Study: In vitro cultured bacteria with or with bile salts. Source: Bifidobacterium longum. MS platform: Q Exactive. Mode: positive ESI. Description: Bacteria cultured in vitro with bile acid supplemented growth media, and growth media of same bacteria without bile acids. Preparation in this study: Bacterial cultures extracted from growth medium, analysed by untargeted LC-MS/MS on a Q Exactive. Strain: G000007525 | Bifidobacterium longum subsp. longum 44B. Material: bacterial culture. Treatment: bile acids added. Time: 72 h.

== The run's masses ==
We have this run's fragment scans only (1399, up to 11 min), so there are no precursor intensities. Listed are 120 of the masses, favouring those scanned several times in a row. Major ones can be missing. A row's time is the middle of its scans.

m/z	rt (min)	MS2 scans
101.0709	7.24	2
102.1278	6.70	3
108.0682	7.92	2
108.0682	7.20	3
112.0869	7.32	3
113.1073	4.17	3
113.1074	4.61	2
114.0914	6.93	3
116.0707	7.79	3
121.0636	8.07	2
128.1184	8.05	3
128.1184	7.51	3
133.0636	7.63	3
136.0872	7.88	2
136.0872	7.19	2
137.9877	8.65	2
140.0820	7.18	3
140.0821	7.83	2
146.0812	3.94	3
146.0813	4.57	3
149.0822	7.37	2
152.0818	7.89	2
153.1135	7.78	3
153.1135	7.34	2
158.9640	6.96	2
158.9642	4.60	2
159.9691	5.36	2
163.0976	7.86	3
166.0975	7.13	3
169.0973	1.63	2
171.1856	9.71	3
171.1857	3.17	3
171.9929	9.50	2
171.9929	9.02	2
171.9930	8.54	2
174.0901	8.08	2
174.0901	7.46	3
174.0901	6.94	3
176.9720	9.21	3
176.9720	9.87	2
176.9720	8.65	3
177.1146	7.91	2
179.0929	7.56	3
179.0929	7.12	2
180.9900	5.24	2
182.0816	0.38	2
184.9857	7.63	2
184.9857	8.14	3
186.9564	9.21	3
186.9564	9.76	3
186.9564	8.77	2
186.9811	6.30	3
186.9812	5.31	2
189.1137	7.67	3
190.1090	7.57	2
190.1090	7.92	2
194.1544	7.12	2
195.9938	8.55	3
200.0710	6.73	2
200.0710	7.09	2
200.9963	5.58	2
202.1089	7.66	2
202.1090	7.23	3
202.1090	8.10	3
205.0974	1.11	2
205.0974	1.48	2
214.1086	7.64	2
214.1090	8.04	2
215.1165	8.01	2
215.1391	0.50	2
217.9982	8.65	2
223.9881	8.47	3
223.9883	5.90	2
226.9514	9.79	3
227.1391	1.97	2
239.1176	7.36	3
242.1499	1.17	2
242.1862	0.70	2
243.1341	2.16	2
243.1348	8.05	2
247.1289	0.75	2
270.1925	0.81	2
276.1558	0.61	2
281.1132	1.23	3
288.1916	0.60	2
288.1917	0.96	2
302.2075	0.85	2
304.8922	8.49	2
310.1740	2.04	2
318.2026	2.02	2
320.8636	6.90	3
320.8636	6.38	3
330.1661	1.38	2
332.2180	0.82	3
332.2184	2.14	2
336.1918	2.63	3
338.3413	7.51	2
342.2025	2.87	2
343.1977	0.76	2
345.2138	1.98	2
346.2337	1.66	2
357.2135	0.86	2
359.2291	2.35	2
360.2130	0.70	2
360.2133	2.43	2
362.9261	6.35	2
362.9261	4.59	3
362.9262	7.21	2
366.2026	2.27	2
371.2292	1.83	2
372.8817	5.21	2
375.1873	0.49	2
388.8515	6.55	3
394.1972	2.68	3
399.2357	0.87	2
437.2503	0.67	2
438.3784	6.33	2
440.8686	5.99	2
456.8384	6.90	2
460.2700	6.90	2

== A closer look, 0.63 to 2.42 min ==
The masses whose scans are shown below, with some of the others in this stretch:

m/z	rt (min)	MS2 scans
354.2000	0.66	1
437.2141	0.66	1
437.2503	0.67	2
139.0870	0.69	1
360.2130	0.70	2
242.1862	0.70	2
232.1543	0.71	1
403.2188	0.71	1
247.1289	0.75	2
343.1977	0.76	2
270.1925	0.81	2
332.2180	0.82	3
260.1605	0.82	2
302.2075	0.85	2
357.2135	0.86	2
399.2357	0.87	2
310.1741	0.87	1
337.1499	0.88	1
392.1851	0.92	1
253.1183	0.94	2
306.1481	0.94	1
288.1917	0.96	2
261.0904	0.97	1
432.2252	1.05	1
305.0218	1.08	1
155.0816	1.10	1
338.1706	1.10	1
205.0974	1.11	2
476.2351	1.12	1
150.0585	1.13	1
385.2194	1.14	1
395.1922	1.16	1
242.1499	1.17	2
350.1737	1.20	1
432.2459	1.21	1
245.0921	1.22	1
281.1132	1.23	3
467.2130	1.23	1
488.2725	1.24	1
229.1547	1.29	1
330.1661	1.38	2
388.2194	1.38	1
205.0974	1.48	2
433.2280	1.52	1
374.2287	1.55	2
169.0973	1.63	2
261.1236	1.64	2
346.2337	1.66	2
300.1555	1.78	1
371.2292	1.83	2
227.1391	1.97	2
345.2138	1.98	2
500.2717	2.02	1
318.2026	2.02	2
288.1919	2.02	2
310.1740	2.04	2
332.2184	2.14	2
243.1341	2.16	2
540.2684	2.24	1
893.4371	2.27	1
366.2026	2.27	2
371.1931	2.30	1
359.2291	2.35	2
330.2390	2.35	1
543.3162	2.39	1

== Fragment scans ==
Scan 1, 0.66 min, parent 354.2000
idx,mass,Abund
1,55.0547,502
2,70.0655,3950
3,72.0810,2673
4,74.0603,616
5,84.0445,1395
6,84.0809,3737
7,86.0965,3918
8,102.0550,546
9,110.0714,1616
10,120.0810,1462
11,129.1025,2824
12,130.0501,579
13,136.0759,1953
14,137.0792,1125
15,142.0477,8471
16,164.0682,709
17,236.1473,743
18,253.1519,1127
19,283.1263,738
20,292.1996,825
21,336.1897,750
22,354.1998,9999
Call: Ion C15H29N3NaO5+, likely [M+Na]+ of C15H29N3O5; structure open.
Peak assignments:
m/z 55.0547 C4H7+
m/z 70.0655 C4H8N+
m/z 72.0810 C4H10N+
m/z 74.0603 C3H8NO+
m/z 84.0445 C4H6NO+
m/z 84.0809 C5H10N+
m/z 86.0965 C5H12N+
m/z 102.0550 C4H8NO2+
m/z 110.0714 C5H8N3+
m/z 120.0810 C8H10N+
m/z 129.1025 C6H13N2O+
m/z 130.0501 C5H8NO3+
m/z 136.0759 C8H10NO+
m/z 142.0477 C4H9NNaO3+
m/z 164.0682 C7H11NNaO2+
m/z 253.1519 C11H22N2NaO3+
m/z 283.1263 C11H20N2NaO5+
m/z 292.1996 C14H27N3NaO2+
m/z 336.1897 C15H27N3NaO4+
m/z 354.1998 precursor

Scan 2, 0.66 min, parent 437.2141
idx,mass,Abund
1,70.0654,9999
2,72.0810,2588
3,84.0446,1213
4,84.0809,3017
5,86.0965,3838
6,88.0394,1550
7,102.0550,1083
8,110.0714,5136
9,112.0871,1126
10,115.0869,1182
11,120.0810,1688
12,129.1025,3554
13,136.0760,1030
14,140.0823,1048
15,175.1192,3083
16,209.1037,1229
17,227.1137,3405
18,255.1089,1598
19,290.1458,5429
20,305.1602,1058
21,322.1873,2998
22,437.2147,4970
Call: Tentatively Asp-Arg-Phe, NC(N)=NCCCC(NC(=O)C(N)CC(=O)O)C(=O)NC(Cc1ccccc1)C(=O)O or a related isomer (C19H28N6O6, [M+H]+).
Peak assignments:
m/z 70.0654 C4H8N+
m/z 72.0810 C4H10N+
m/z 84.0446 C4H6NO+
m/z 84.0809 C5H10N+
m/z 86.0965 C5H12N+
m/z 88.0394 C3H6NO2+
m/z 102.0550 C4H8NO2+
m/z 110.0714 C5H8N3+
m/z 112.0871 C5H10N3+
m/z 115.0869 C5H11N2O+
m/z 120.0810 C8H10N+
m/z 129.1025 C6H13N2O+
m/z 136.0760 C8H10NO+
m/z 140.0823 C6H10N3O+
m/z 175.1192 C6H15N4O2+
m/z 209.1037 C9H13N4O2+
m/z 227.1137 C9H15N4O3+
m/z 255.1089 C10H15N4O4+
m/z 290.1458 C10H20N5O5+
m/z 305.1602 C15H21N4O3+
m/z 322.1873 C15H24N5O3+
m/z 437.2147 precursor

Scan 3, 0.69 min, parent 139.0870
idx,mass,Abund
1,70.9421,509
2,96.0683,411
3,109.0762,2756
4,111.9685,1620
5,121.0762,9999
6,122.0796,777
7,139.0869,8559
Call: Ion C7H11N2O+, likely [M+H]+ of C7H10N2O; structure open.
Peak assignments:
m/z 109.0762 C6H9N2+
m/z 121.0762 C7H9N2+
m/z 139.0869 precursor
Chance of each structure for C7H10N2O [M+H]+:
3-(2-methyl-1H-imidazol-5-yl)prop-2-en-1-ol, Cc1ncc(C=CCO)[nH]1, p=0.08
3-(5-methyl-1H-imidazol-4-yl)prop-2-en-1-ol, Cc1[nH]cnc1C=CCO, p=0.07
none of these, p=0.85

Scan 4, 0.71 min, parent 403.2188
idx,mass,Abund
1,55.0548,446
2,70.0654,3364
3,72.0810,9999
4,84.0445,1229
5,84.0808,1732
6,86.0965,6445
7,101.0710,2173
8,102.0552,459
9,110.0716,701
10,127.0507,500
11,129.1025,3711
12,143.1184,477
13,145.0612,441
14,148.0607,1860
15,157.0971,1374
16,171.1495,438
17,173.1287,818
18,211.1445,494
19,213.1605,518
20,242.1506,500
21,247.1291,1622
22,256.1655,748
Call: Tentative composition C17H31N4O7+.
Peak assignments:
m/z 55.0548 C4H7+
m/z 70.0654 C4H8N+
m/z 72.0810 C4H10N+
m/z 84.0445 C4H6NO+
m/z 84.0808 C5H10N+
m/z 86.0965 C5H12N+
m/z 101.0710 C4H9N2O+
m/z 102.0552 C4H8NO2+
m/z 110.0716 C5H8N3+
m/z 127.0507 C5H7N2O2+
m/z 129.1025 C6H13N2O+
m/z 143.1184 C7H15N2O+
m/z 145.0612 C5H9N2O3+
m/z 148.0607 C5H10NO4+
m/z 157.0971 C7H13N2O2+
m/z 171.1495 C9H19N2O+
m/z 173.1287 C8H17N2O2+
m/z 211.1445 C11H19N2O2+
m/z 213.1605 C11H21N2O2+
m/z 242.1506 C11H20N3O3+
m/z 247.1291 C10H19N2O5+
m/z 256.1655 C12H22N3O3+

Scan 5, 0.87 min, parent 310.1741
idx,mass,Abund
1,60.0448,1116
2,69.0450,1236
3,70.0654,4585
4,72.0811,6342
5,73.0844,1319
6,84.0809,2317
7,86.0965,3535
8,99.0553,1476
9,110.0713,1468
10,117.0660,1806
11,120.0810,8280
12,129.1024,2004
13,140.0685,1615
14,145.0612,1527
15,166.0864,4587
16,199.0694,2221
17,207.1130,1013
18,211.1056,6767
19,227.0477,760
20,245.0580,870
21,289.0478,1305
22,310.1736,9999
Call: Ion C13H25N3NaO4+, likely [M+Na]+ of C13H25N3O4; structure open.
Peak assignments:
m/z 60.0448 C2H6NO+
m/z 69.0450 C3H5N2+
m/z 70.0654 C4H8N+
m/z 72.0811 C4H10N+
m/z 84.0809 C5H10N+
m/z 86.0965 C5H12N+
m/z 99.0553 C4H7N2O+
m/z 110.0713 C5H8N3+
m/z 117.0660 C4H9N2O2+
m/z 120.0810 C8H10N+
m/z 129.1024 C6H13N2O+
m/z 140.0685 C5H11NNaO2+
m/z 145.0612 C5H9N2O3+
m/z 166.0864 C9H12NO2+
m/z 199.0694 C6H12N2NaO4+
m/z 207.1130 C11H15N2O2+
m/z 211.1056 C8H16N2NaO3+
m/z 310.1736 precursor

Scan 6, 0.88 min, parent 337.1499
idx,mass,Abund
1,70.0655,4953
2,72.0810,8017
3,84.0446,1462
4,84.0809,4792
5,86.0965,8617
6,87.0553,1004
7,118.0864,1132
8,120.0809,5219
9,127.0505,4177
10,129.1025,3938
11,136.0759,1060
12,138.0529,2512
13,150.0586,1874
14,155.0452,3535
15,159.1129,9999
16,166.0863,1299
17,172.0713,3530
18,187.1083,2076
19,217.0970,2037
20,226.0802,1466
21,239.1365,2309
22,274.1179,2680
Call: Ion C15H21N4O5+, likely [M+H]+ of C15H20N4O5; structure open. This scan alone may not settle the call.
Peak assignments:
m/z 70.0655 C4H8N+
m/z 72.0810 C4H10N+
m/z 84.0446 C4H6NO+
m/z 84.0809 C5H10N+
m/z 86.0965 C5H12N+
m/z 87.0553 C3H7N2O+
m/z 118.0864 C5H12NO2+
m/z 120.0809 C8H10N+
m/z 127.0505 C5H7N2O2+
m/z 129.1025 C6H13N2O+
m/z 136.0759 C8H10NO+
m/z 155.0452 C6H7N2O3+
m/z 159.1129 C7H15N2O2+
m/z 166.0863 C9H12NO2+
m/z 172.0713 C6H10N3O3+
m/z 187.1083 C8H15N2O3+
m/z 217.0970 C12H13N2O2+
m/z 274.1179 C14H16N3O3+
Chance of each structure for C15H20N4O5 [M+H]+:
Gly-Asn-Phe, NCC(=O)NC(CC(N)=O)C(=O)NC(Cc1ccccc1)C(=O)O, p=0.40
none of these, p=0.60

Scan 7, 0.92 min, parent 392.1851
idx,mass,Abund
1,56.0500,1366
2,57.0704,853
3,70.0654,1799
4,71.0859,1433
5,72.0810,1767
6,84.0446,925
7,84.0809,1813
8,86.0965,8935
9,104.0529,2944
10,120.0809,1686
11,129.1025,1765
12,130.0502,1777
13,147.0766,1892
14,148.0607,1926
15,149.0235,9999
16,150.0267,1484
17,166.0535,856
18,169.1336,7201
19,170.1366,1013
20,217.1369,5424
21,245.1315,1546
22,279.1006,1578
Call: Tentatively Leu-Met-Glu, CSCCC(NC(=O)C(N)CC(C)C)C(=O)NC(CCC(=O)O)C(=O)O or a related isomer (C16H29N3O6S, [M+H]+).
Peak assignments:
m/z 56.0500 C3H6N+
m/z 57.0704 C4H9+
m/z 70.0654 C4H8N+
m/z 71.0859 C5H11+
m/z 72.0810 C4H10N+
m/z 84.0446 C4H6NO+
m/z 84.0809 C5H10N+
m/z 86.0965 C5H12N+
m/z 104.0529 C4H10NS+
m/z 120.0809 C8H10N+
m/z 129.1025 C6H13N2O+
m/z 130.0502 C5H8NO3+
m/z 147.0766 C5H11N2O3+
m/z 148.0607 C5H10NO4+
m/z 149.0235 C8H5O3+
m/z 166.0535 C5H12NO3S+
m/z 169.1336 C9H17N2O+
m/z 217.1369 C10H21N2OS+
m/z 245.1315 C11H21N2O2S+
m/z 279.1006 C10H19N2O5S+
Chance of each structure for C16H29N3O6S [M+H]+:
Leu-Met-Glu, CSCCC(NC(=O)C(N)CC(C)C)C(=O)NC(CCC(=O)O)C(=O)O, p=0.14
none of these, p=0.86

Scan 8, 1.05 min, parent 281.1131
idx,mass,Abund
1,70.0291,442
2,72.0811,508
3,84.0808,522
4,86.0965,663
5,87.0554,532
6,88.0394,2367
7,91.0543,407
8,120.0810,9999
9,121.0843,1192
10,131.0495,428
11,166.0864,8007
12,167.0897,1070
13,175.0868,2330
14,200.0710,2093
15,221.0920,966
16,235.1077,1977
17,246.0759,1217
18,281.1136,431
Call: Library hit: Asp-Phe; C13H16N2O5; [M+H]+; NC(CC(=O)O)C(=O)NC(Cc1ccccc1)C(=O)O.
Peak assignments:
m/z 70.0291 C3H4NO+
m/z 88.0394 C3H6NO2+
m/z 91.0543 C7H7+ benzyl/tropylium
m/z 120.0810 C8H10N+ phenylalanine immonium
m/z 131.0495 C9H7O+
m/z 166.0864 C9H12NO2+ (piece *NC(Cc1ccccc1)C(=O)O)
m/z 175.0868 C10H11N2O+
m/z 200.0710 C12H10NO2+
m/z 221.0920 C11H13N2O3+ (piece *C(N)C(=O)NC(Cc1ccccc1)C(=O)O)
m/z 235.1077 C12H15N2O3+
m/z 246.0759 C13H12NO4+
m/z 281.1136 precursor

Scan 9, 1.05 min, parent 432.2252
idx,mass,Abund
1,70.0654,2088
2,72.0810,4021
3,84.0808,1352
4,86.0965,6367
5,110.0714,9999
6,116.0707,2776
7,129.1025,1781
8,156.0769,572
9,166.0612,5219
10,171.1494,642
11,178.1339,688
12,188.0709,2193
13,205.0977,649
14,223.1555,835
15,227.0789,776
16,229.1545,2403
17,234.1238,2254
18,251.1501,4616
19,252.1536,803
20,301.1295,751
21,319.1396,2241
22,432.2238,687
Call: Small ions: 171.1494 C9H19N2O+, 156.0769 C6H10N3O2+, 129.1025 C6H13N2O+, 116.0707 C5H10NO2+, 110.0714 C5H8N3+, 86.0965 C5H12N+, 84.0808 C5H10N+, 72.0810 C4H10N+, 70.0654 C4H8N+. No confident formula. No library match.

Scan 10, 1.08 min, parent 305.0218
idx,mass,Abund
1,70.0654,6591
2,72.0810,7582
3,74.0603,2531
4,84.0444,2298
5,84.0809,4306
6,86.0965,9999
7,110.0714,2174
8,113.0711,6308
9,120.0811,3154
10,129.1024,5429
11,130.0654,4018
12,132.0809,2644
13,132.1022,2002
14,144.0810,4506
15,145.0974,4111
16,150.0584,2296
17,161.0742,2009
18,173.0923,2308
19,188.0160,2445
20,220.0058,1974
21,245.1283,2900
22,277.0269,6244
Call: Probably not a sample metabolite as such: iron adduct ion, FeC12H13N2O4+. This scan alone may not settle the call.

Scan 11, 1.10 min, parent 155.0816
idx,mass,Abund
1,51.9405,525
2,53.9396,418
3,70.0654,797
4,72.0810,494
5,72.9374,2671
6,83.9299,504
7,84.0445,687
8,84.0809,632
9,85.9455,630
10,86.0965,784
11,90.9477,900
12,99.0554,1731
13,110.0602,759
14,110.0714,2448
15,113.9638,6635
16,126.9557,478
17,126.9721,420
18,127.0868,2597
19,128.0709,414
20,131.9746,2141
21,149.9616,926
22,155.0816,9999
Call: Tentative composition C7H11N2O2+.

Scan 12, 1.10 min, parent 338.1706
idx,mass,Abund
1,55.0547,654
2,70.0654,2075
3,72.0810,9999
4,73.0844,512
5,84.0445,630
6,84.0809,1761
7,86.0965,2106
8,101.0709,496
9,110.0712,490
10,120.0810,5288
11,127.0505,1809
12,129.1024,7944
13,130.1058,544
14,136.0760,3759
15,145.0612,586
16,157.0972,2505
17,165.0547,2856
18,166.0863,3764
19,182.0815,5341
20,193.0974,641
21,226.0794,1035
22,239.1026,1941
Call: Tentatively Val-Gly-Tyr, CC(C)C(N)C(=O)NCC(=O)NC(Cc1ccc(O)cc1)C(=O)O or a related isomer (C16H23N3O5, [M+H]+).
Peak assignments:
m/z 55.0547 C4H7+
m/z 70.0654 C4H8N+
m/z 72.0810 C4H10N+
m/z 84.0445 C4H6NO+
m/z 84.0809 C5H10N+
m/z 86.0965 C5H12N+
m/z 101.0709 C4H9N2O+
m/z 110.0712 C5H8N3+
m/z 120.0810 C8H10N+
m/z 127.0505 C5H7N2O2+
m/z 129.1024 C6H13N2O+
m/z 136.0760 C8H10NO+
m/z 145.0612 C5H9N2O3+
m/z 157.0972 C7H13N2O2+
m/z 165.0547 C9H9O3+
m/z 166.0863 C9H12NO2+
m/z 182.0815 C9H12NO3+
m/z 193.0974 C10H13N2O2+
m/z 239.1026 C11H15N2O4+
Chance of each structure for C16H23N3O5 [M+H]+:
Val-Gly-Tyr, CC(C)C(N)C(=O)NCC(=O)NC(Cc1ccc(O)cc1)C(=O)O, p=0.34
Gly-Val-Tyr, CC(C)C(NC(=O)CN)C(=O)NC(Cc1ccc(O)cc1)C(=O)O, p=0.08
none of these, p=0.58

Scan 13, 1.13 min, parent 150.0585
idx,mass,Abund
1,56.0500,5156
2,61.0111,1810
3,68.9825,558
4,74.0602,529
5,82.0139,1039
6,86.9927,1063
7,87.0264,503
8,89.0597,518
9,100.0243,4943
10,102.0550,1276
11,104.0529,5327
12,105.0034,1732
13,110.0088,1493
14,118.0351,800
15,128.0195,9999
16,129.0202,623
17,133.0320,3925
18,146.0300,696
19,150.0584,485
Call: Ion formula C5H12NO2S+; adduct and structure open. Some main peaks are unassigned, so the spectrum may be mixed.

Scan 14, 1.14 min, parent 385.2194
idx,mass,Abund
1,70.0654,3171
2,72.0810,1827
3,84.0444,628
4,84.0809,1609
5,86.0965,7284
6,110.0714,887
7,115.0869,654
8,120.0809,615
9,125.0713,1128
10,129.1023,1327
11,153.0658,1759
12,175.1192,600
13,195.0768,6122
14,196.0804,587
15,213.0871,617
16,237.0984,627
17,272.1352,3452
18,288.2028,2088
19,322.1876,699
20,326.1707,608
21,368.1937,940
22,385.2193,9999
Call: Tentative composition C16H29N6O5+.
Peak assignments:
m/z 70.0654 C4H8N+
m/z 72.0810 C4H10N+
m/z 84.0444 C4H6NO+
m/z 84.0809 C5H10N+
m/z 86.0965 C5H12N+
m/z 110.0714 C5H8N3+
m/z 115.0869 C5H11N2O+
m/z 120.0809 C8H10N+
m/z 125.0713 C6H9N2O+
m/z 129.1023 C6H13N2O+
m/z 153.0658 C7H9N2O2+
m/z 175.1192 C6H15N4O2+
m/z 195.0768 C9H11N2O3+
m/z 213.0871 C9H13N2O4+
m/z 237.0984 C10H13N4O3+
m/z 272.1352 C10H18N5O4+
m/z 288.2028 C12H26N5O3+
m/z 322.1876 C15H24N5O3+
m/z 326.1707 C15H24N3O5+
m/z 368.1937 C16H26N5O5+
m/z 385.2193 precursor

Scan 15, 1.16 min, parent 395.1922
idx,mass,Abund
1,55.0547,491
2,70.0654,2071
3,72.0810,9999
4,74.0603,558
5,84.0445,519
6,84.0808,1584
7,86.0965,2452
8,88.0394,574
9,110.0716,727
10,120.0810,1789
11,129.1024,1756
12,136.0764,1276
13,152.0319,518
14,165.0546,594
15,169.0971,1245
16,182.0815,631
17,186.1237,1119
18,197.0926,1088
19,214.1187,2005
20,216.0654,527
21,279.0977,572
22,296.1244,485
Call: Tentatively Val-Asn-Tyr, CC(C)C(N)C(=O)NC(CC(N)=O)C(=O)NC(Cc1ccc(O)cc1)C(=O)O or a related isomer (C18H26N4O6, [M+H]+).
Peak assignments:
m/z 55.0547 C4H7+
m/z 70.0654 C4H8N+
m/z 72.0810 C4H10N+
m/z 74.0603 C3H8NO+
m/z 84.0445 C4H6NO+
m/z 84.0808 C5H10N+
m/z 86.0965 C5H12N+
m/z 88.0394 C3H6NO2+
m/z 110.0716 C5H8N3+
m/z 120.0810 C8H10N+
m/z 129.1024 C6H13N2O+
m/z 136.0764 C8H10NO+
m/z 165.0546 C9H9O3+
m/z 169.0971 C8H13N2O2+
m/z 182.0815 C9H12NO3+
m/z 186.1237 C8H16N3O2+
m/z 197.0926 C9H13N2O3+
m/z 214.1187 C9H16N3O3+
m/z 216.0654 C12H10NO3+
m/z 279.0977 C13H15N2O5+
m/z 296.1244 C13H18N3O5+
Chance of each structure for C18H26N4O6 [M+H]+:
Val-Asn-Tyr, CC(C)C(N)C(=O)NC(CC(N)=O)C(=O)NC(Cc1ccc(O)cc1)C(=O)O, p=0.32
none of these, p=0.68

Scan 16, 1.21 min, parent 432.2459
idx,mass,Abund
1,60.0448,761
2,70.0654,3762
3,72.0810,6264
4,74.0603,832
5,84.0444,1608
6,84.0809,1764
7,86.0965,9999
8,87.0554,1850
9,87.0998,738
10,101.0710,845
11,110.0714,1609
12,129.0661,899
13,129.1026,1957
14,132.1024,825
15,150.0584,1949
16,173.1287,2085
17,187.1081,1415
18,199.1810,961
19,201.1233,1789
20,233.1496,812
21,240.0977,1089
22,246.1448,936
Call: Small ions: 173.1287 C8H17N2O2+, 132.1024 C6H14NO2+, 129.1026 C6H13N2O+, 129.0661 C5H9N2O2+, 110.0714 C5H8N3+, 101.0710 C4H9N2O+, 87.0554 C3H7N2O+, 86.0965 C5H12N+, 84.0809 C5H10N+, 84.0444 C4H6NO+, 74.0603 C3H8NO+, 72.0810 C4H10N+, 70.0654 C4H8N+, 60.0448 C2H6NO+. Formula candidates: C18H34N5O7+, score 0.19. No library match.

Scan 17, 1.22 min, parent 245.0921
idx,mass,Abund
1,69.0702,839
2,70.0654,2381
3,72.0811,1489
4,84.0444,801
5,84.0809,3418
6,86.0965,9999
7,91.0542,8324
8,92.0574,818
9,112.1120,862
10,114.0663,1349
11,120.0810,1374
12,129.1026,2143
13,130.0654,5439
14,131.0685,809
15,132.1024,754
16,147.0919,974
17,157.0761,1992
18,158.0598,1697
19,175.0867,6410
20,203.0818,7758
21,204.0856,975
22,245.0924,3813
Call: Comes out with scan 8, and the two masses fit one molecule, C13H16N2O5, as [M+H]+ there and [M+H-2H2O]+ here. That would make the ion C13H13N2O3+.
Peak assignments:
m/z 69.0702 C5H9+
m/z 70.0654 C4H8N+
m/z 84.0444 C4H6NO+
m/z 91.0542 C7H7+
m/z 120.0810 C8H10N+
m/z 130.0654 C9H8N+
m/z 147.0919 C9H11N2+
m/z 157.0761 C10H9N2+
m/z 158.0598 C10H8NO+
m/z 175.0867 C10H11N2O+
m/z 203.0818 C11H11N2O2+
m/z 245.0924 precursor

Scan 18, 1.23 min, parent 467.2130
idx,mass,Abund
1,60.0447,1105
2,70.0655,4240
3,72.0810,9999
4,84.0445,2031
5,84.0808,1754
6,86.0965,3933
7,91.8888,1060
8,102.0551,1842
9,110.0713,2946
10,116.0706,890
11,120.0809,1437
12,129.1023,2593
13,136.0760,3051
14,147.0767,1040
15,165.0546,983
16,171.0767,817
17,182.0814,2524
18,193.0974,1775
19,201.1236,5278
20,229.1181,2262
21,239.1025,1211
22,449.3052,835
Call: Small ions: 171.0767 C7H11N2O3+, 147.0767 C5H11N2O3+, 136.0760 C8H10NO+, 129.1023 C6H13N2O+, 120.0809 C8H10N+, 116.0706 C5H10NO2+, 110.0713 C5H8N3+, 102.0551 C4H8NO2+, 86.0965 C5H12N+, 84.0808 C5H10N+, 84.0445 C4H6NO+, 72.0810 C4H10N+, 70.0655 C4H8N+, 60.0447 C2H6NO+. No confident formula. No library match.

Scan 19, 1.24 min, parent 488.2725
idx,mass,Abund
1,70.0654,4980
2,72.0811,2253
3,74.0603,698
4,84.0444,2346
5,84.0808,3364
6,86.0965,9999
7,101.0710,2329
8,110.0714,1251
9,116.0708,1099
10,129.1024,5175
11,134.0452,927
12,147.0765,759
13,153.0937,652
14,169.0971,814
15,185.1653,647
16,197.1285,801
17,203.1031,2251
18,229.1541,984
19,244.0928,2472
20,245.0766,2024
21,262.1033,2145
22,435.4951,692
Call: Ion C21H38N5O8+, likely [M+H]+ of C21H37N5O8; structure open. This scan alone may not settle the call.
Peak assignments:
m/z 70.0654 C4H8N+
m/z 72.0811 C4H10N+
m/z 74.0603 C3H8NO+
m/z 84.0444 C4H6NO+
m/z 84.0808 C5H10N+
m/z 86.0965 C5H12N+
m/z 101.0710 C4H9N2O+
m/z 110.0714 C5H8N3+
m/z 116.0708 C5H10NO2+
m/z 129.1024 C6H13N2O+
m/z 134.0452 C4H8NO4+
m/z 147.0765 C5H11N2O3+
m/z 169.0971 C8H13N2O2+
m/z 185.1653 C10H21N2O+
m/z 197.1285 C10H17N2O2+
m/z 203.1031 C8H15N2O4+
m/z 229.1541 C11H21N2O3+
m/z 244.0928 C9H14N3O5+
m/z 245.0766 C9H13N2O6+
m/z 262.1033 C9H16N3O6+

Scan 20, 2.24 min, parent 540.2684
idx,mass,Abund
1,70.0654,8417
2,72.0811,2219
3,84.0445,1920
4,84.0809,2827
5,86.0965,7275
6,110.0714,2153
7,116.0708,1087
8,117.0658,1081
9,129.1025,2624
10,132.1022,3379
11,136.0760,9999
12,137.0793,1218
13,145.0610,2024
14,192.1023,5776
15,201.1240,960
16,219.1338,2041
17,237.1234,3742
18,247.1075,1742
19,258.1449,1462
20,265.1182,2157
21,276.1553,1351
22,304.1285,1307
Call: Tentative composition C24H38N5O9+.
Peak assignments:
m/z 70.0654 C4H8N+
m/z 72.0811 C4H10N+
m/z 84.0445 C4H6NO+
m/z 84.0809 C5H10N+
m/z 86.0965 C5H12N+
m/z 110.0714 C5H8N3+
m/z 116.0708 C5H10NO2+
m/z 117.0658 C4H9N2O2+
m/z 129.1025 C6H13N2O+
m/z 132.1022 C6H14NO2+
m/z 136.0760 C8H10NO+
m/z 145.0610 C5H9N2O3+
m/z 192.1023 C11H14NO2+
m/z 201.1240 C9H17N2O3+
m/z 219.1338 C9H19N2O4+
m/z 237.1234 C12H17N2O3+
m/z 247.1075 C13H15N2O3+
m/z 258.1449 C11H20N3O4+
m/z 265.1182 C13H17N2O4+
m/z 276.1553 C11H22N3O5+
m/z 304.1285 C15H18N3O4+

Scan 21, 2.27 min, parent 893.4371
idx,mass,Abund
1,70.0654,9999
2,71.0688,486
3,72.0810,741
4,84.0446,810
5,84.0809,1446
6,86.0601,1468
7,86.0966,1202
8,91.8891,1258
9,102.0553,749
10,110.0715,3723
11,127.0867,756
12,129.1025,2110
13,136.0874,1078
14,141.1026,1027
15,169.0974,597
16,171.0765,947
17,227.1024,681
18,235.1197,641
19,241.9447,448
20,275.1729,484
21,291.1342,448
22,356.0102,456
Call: Small ions: 171.0765 C7H11N2O3+, 169.0974 C8H13N2O2+, 141.1026 C7H13N2O+, 129.1025 C6H13N2O+, 127.0867 C6H11N2O+, 110.0715 C5H8N3+, 102.0553 C4H8NO2+, 86.0966 C5H12N+, 86.0601 C4H8NO+, 84.0809 C5H10N+, 84.0446 C4H6NO+, 72.0810 C4H10N+, 70.0654 C4H8N+. No confident formula. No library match.

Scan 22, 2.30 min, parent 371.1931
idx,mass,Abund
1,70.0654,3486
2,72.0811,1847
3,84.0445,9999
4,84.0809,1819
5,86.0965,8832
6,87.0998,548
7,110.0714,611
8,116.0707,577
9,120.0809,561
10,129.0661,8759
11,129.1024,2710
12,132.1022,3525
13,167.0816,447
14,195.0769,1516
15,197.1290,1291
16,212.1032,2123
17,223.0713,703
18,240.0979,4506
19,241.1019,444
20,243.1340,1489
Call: Ion C16H27N4O6+, likely [M+H]+ of C16H26N4O6; structure open.
Peak assignments:
m/z 70.0654 C4H8N+
m/z 72.0811 C4H10N+
m/z 84.0445 C4H6NO+
m/z 84.0809 C5H10N+
m/z 86.0965 C5H12N+
m/z 110.0714 C5H8N3+
m/z 116.0707 C5H10NO2+
m/z 120.0809 C8H10N+
m/z 129.0661 C5H9N2O2+
m/z 129.1024 C6H13N2O+
m/z 132.1022 C6H14NO2+
m/z 167.0816 C8H11N2O2+
m/z 195.0769 C9H11N2O3+
m/z 197.1290 C10H17N2O2+
m/z 212.1032 C9H14N3O3+
m/z 223.0713 C10H11N2O4+
m/z 240.0979 C10H14N3O4+
m/z 243.1340 C11H19N2O4+
Chance of each structure for C16H26N4O6 [M+H]+:
CC(C)CC(NC(=O)C(CCC(N)=O)NC(=O)C1CCC(=O)N1)C(=O)O (in silico), p=0.09
CCC(C)C(NC(=O)C(CCC(N)=O)NC(=O)C1CCC(=O)N1)C(=O)O (in silico), p=0.03
none of these, p=0.88

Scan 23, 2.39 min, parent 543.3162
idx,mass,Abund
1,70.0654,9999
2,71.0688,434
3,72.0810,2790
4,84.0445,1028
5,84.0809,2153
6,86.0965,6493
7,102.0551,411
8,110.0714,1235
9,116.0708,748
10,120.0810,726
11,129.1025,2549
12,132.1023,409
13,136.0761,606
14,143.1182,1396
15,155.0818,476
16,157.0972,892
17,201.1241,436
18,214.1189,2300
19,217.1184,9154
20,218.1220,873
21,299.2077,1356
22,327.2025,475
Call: Tentative composition C24H43N6O8+. This scan alone may not settle the call.
Peak assignments:
m/z 70.0654 C4H8N+
m/z 72.0810 C4H10N+
m/z 84.0445 C4H6NO+
m/z 84.0809 C5H10N+
m/z 86.0965 C5H12N+
m/z 102.0551 C4H8NO2+
m/z 110.0714 C5H8N3+
m/z 116.0708 C5H10NO2+
m/z 120.0810 C8H10N+
m/z 129.1025 C6H13N2O+
m/z 132.1023 C6H14NO2+
m/z 136.0761 C8H10NO+
m/z 143.1182 C7H15N2O+
m/z 155.0818 C7H11N2O2+
m/z 157.0972 C7H13N2O2+
m/z 201.1241 C9H17N2O3+
m/z 214.1189 C9H16N3O3+
m/z 217.1184 C9H17N2O4+
m/z 299.2077 C14H27N4O3+

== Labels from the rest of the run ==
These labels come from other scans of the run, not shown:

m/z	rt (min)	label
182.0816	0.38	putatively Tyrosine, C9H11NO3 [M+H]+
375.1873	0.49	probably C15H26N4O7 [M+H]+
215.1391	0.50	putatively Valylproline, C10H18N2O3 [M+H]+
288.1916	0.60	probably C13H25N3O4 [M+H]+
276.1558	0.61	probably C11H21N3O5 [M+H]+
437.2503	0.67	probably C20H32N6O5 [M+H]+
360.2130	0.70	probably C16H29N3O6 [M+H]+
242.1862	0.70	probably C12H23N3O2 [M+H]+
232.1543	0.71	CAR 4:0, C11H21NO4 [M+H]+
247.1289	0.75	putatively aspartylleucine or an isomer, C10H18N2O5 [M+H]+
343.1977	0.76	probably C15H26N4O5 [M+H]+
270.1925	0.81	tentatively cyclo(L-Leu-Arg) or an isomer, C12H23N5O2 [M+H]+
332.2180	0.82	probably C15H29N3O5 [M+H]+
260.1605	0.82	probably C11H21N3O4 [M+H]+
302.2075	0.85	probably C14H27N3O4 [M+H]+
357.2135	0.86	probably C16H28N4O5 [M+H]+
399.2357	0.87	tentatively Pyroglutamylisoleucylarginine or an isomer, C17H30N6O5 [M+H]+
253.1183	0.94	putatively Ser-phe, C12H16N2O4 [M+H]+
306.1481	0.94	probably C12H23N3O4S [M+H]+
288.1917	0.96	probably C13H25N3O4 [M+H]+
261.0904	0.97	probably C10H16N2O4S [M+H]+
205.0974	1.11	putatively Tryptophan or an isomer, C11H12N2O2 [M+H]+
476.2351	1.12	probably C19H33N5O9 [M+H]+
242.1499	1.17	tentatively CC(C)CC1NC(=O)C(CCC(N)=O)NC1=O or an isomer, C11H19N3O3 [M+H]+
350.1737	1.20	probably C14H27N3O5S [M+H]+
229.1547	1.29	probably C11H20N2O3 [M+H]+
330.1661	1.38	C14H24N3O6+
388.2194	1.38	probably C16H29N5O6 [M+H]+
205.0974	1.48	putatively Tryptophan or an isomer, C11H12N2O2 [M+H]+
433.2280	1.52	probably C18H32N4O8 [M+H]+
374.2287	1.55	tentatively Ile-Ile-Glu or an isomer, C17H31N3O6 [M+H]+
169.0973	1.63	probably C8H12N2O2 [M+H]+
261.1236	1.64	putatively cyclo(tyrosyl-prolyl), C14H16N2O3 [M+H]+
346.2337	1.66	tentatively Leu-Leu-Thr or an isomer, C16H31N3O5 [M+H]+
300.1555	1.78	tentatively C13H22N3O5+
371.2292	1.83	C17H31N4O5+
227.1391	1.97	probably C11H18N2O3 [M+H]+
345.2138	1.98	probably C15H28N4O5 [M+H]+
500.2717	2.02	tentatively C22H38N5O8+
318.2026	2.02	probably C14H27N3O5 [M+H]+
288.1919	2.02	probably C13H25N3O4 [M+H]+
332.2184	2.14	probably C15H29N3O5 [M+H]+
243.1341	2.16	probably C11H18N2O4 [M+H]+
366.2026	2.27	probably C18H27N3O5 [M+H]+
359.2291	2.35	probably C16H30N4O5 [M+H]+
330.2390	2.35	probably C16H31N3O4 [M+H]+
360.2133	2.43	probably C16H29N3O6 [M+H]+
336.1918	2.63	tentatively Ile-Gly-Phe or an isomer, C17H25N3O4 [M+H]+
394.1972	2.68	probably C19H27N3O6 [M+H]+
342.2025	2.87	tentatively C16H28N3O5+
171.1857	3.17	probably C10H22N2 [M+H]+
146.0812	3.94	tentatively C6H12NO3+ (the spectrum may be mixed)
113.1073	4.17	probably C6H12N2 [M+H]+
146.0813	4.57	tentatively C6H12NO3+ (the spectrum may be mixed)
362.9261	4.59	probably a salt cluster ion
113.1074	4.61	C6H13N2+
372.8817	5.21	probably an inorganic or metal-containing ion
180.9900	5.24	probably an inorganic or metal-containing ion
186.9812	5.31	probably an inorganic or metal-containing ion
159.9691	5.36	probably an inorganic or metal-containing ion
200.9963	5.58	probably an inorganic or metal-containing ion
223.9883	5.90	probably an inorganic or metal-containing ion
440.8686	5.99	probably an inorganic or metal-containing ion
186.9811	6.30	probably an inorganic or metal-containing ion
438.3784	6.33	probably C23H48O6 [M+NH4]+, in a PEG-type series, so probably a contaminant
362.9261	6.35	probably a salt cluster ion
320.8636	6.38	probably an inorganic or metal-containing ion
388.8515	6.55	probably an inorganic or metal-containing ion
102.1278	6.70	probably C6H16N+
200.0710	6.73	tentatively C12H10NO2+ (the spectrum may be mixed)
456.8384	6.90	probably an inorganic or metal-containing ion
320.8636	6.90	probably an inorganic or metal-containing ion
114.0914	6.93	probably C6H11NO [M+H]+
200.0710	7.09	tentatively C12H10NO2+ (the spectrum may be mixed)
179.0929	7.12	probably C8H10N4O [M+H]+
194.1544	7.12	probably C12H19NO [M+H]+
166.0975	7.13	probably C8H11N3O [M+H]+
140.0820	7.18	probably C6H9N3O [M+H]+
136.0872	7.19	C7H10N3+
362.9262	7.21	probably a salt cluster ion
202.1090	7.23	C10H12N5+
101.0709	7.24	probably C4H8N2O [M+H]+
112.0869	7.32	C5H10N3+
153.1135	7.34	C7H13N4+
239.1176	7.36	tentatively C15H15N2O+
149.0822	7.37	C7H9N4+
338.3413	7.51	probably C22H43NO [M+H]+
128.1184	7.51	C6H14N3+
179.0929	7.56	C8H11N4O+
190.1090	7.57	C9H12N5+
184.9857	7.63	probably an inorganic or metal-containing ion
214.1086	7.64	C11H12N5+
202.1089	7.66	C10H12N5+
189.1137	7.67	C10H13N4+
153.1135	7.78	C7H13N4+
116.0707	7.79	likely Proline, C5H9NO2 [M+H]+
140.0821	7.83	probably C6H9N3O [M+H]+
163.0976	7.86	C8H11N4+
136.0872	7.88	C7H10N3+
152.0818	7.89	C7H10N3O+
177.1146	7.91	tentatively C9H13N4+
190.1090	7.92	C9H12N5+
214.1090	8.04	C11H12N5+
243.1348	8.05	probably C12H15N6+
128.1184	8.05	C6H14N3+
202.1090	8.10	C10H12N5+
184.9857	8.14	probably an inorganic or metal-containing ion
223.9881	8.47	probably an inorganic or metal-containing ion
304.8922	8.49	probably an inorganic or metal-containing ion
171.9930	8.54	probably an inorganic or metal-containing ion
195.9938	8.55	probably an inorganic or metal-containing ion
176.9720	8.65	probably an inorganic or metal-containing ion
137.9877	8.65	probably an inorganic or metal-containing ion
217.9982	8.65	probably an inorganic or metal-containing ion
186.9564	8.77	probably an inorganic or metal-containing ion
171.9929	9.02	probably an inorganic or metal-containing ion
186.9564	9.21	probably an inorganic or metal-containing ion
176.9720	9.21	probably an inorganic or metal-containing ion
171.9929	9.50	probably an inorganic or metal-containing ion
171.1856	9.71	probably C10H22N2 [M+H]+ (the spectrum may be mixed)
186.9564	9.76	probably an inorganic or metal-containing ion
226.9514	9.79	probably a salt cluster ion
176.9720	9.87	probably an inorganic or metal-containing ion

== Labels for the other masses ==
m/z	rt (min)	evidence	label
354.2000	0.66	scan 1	probably C15H29N3O5 [M+Na]+
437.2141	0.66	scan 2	tentatively Asp-Arg-Phe or an isomer, C19H28N6O6 [M+H]+
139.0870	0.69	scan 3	probably C7H10N2O [M+H]+
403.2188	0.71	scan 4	tentatively C17H31N4O7+
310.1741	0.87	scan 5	probably C13H25N3O4 [M+Na]+
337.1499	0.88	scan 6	probably C15H20N4O5 [M+H]+
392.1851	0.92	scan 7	tentatively Leu-Met-Glu or an isomer, C16H29N3O6S [M+H]+
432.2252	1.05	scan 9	unassigned
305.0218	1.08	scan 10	probably an iron adduct ion
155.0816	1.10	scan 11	tentatively C7H11N2O2+
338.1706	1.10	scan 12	tentatively Val-Gly-Tyr or an isomer, C16H23N3O5 [M+H]+
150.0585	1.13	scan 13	probably C5H12NO2S+ (the spectrum may be mixed)
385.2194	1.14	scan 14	tentatively C16H29N6O5+
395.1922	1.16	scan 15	tentatively Val-Asn-Tyr or an isomer, C18H26N4O6 [M+H]+
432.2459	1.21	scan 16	unassigned
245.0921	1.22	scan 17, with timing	probably [M+H-2H2O]+ of the molecule that gives 281.1132 (putatively Asp-Phe)
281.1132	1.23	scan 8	putatively Asp-Phe, C13H16N2O5 [M+H]+
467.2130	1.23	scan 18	unassigned
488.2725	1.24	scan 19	probably C21H37N5O8 [M+H]+
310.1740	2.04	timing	probably [M+Na]+ of the molecule that gives 288.1919 (C13H25N3O4)
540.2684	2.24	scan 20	tentatively C24H38N5O9+
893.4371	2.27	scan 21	unassigned
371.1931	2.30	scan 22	probably C16H26N4O6 [M+H]+
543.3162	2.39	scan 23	tentatively C24H43N6O8+
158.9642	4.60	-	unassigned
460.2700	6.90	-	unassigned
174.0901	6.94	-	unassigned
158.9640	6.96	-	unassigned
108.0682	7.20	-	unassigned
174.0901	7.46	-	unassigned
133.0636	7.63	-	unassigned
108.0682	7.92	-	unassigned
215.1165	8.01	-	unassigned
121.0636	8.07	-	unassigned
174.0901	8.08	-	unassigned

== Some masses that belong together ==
- At 1.23 min, 2 masses probably come from one molecule, putatively Asp-Phe (C13H16N2O5): 281.1132 [M+H]+ and 245.0921 [M+H-2H2O]+.
- At 2.02 min, 2 masses probably come from one molecule, C13H25N3O4: 288.1919 [M+H]+ and 310.1740 [M+Na]+.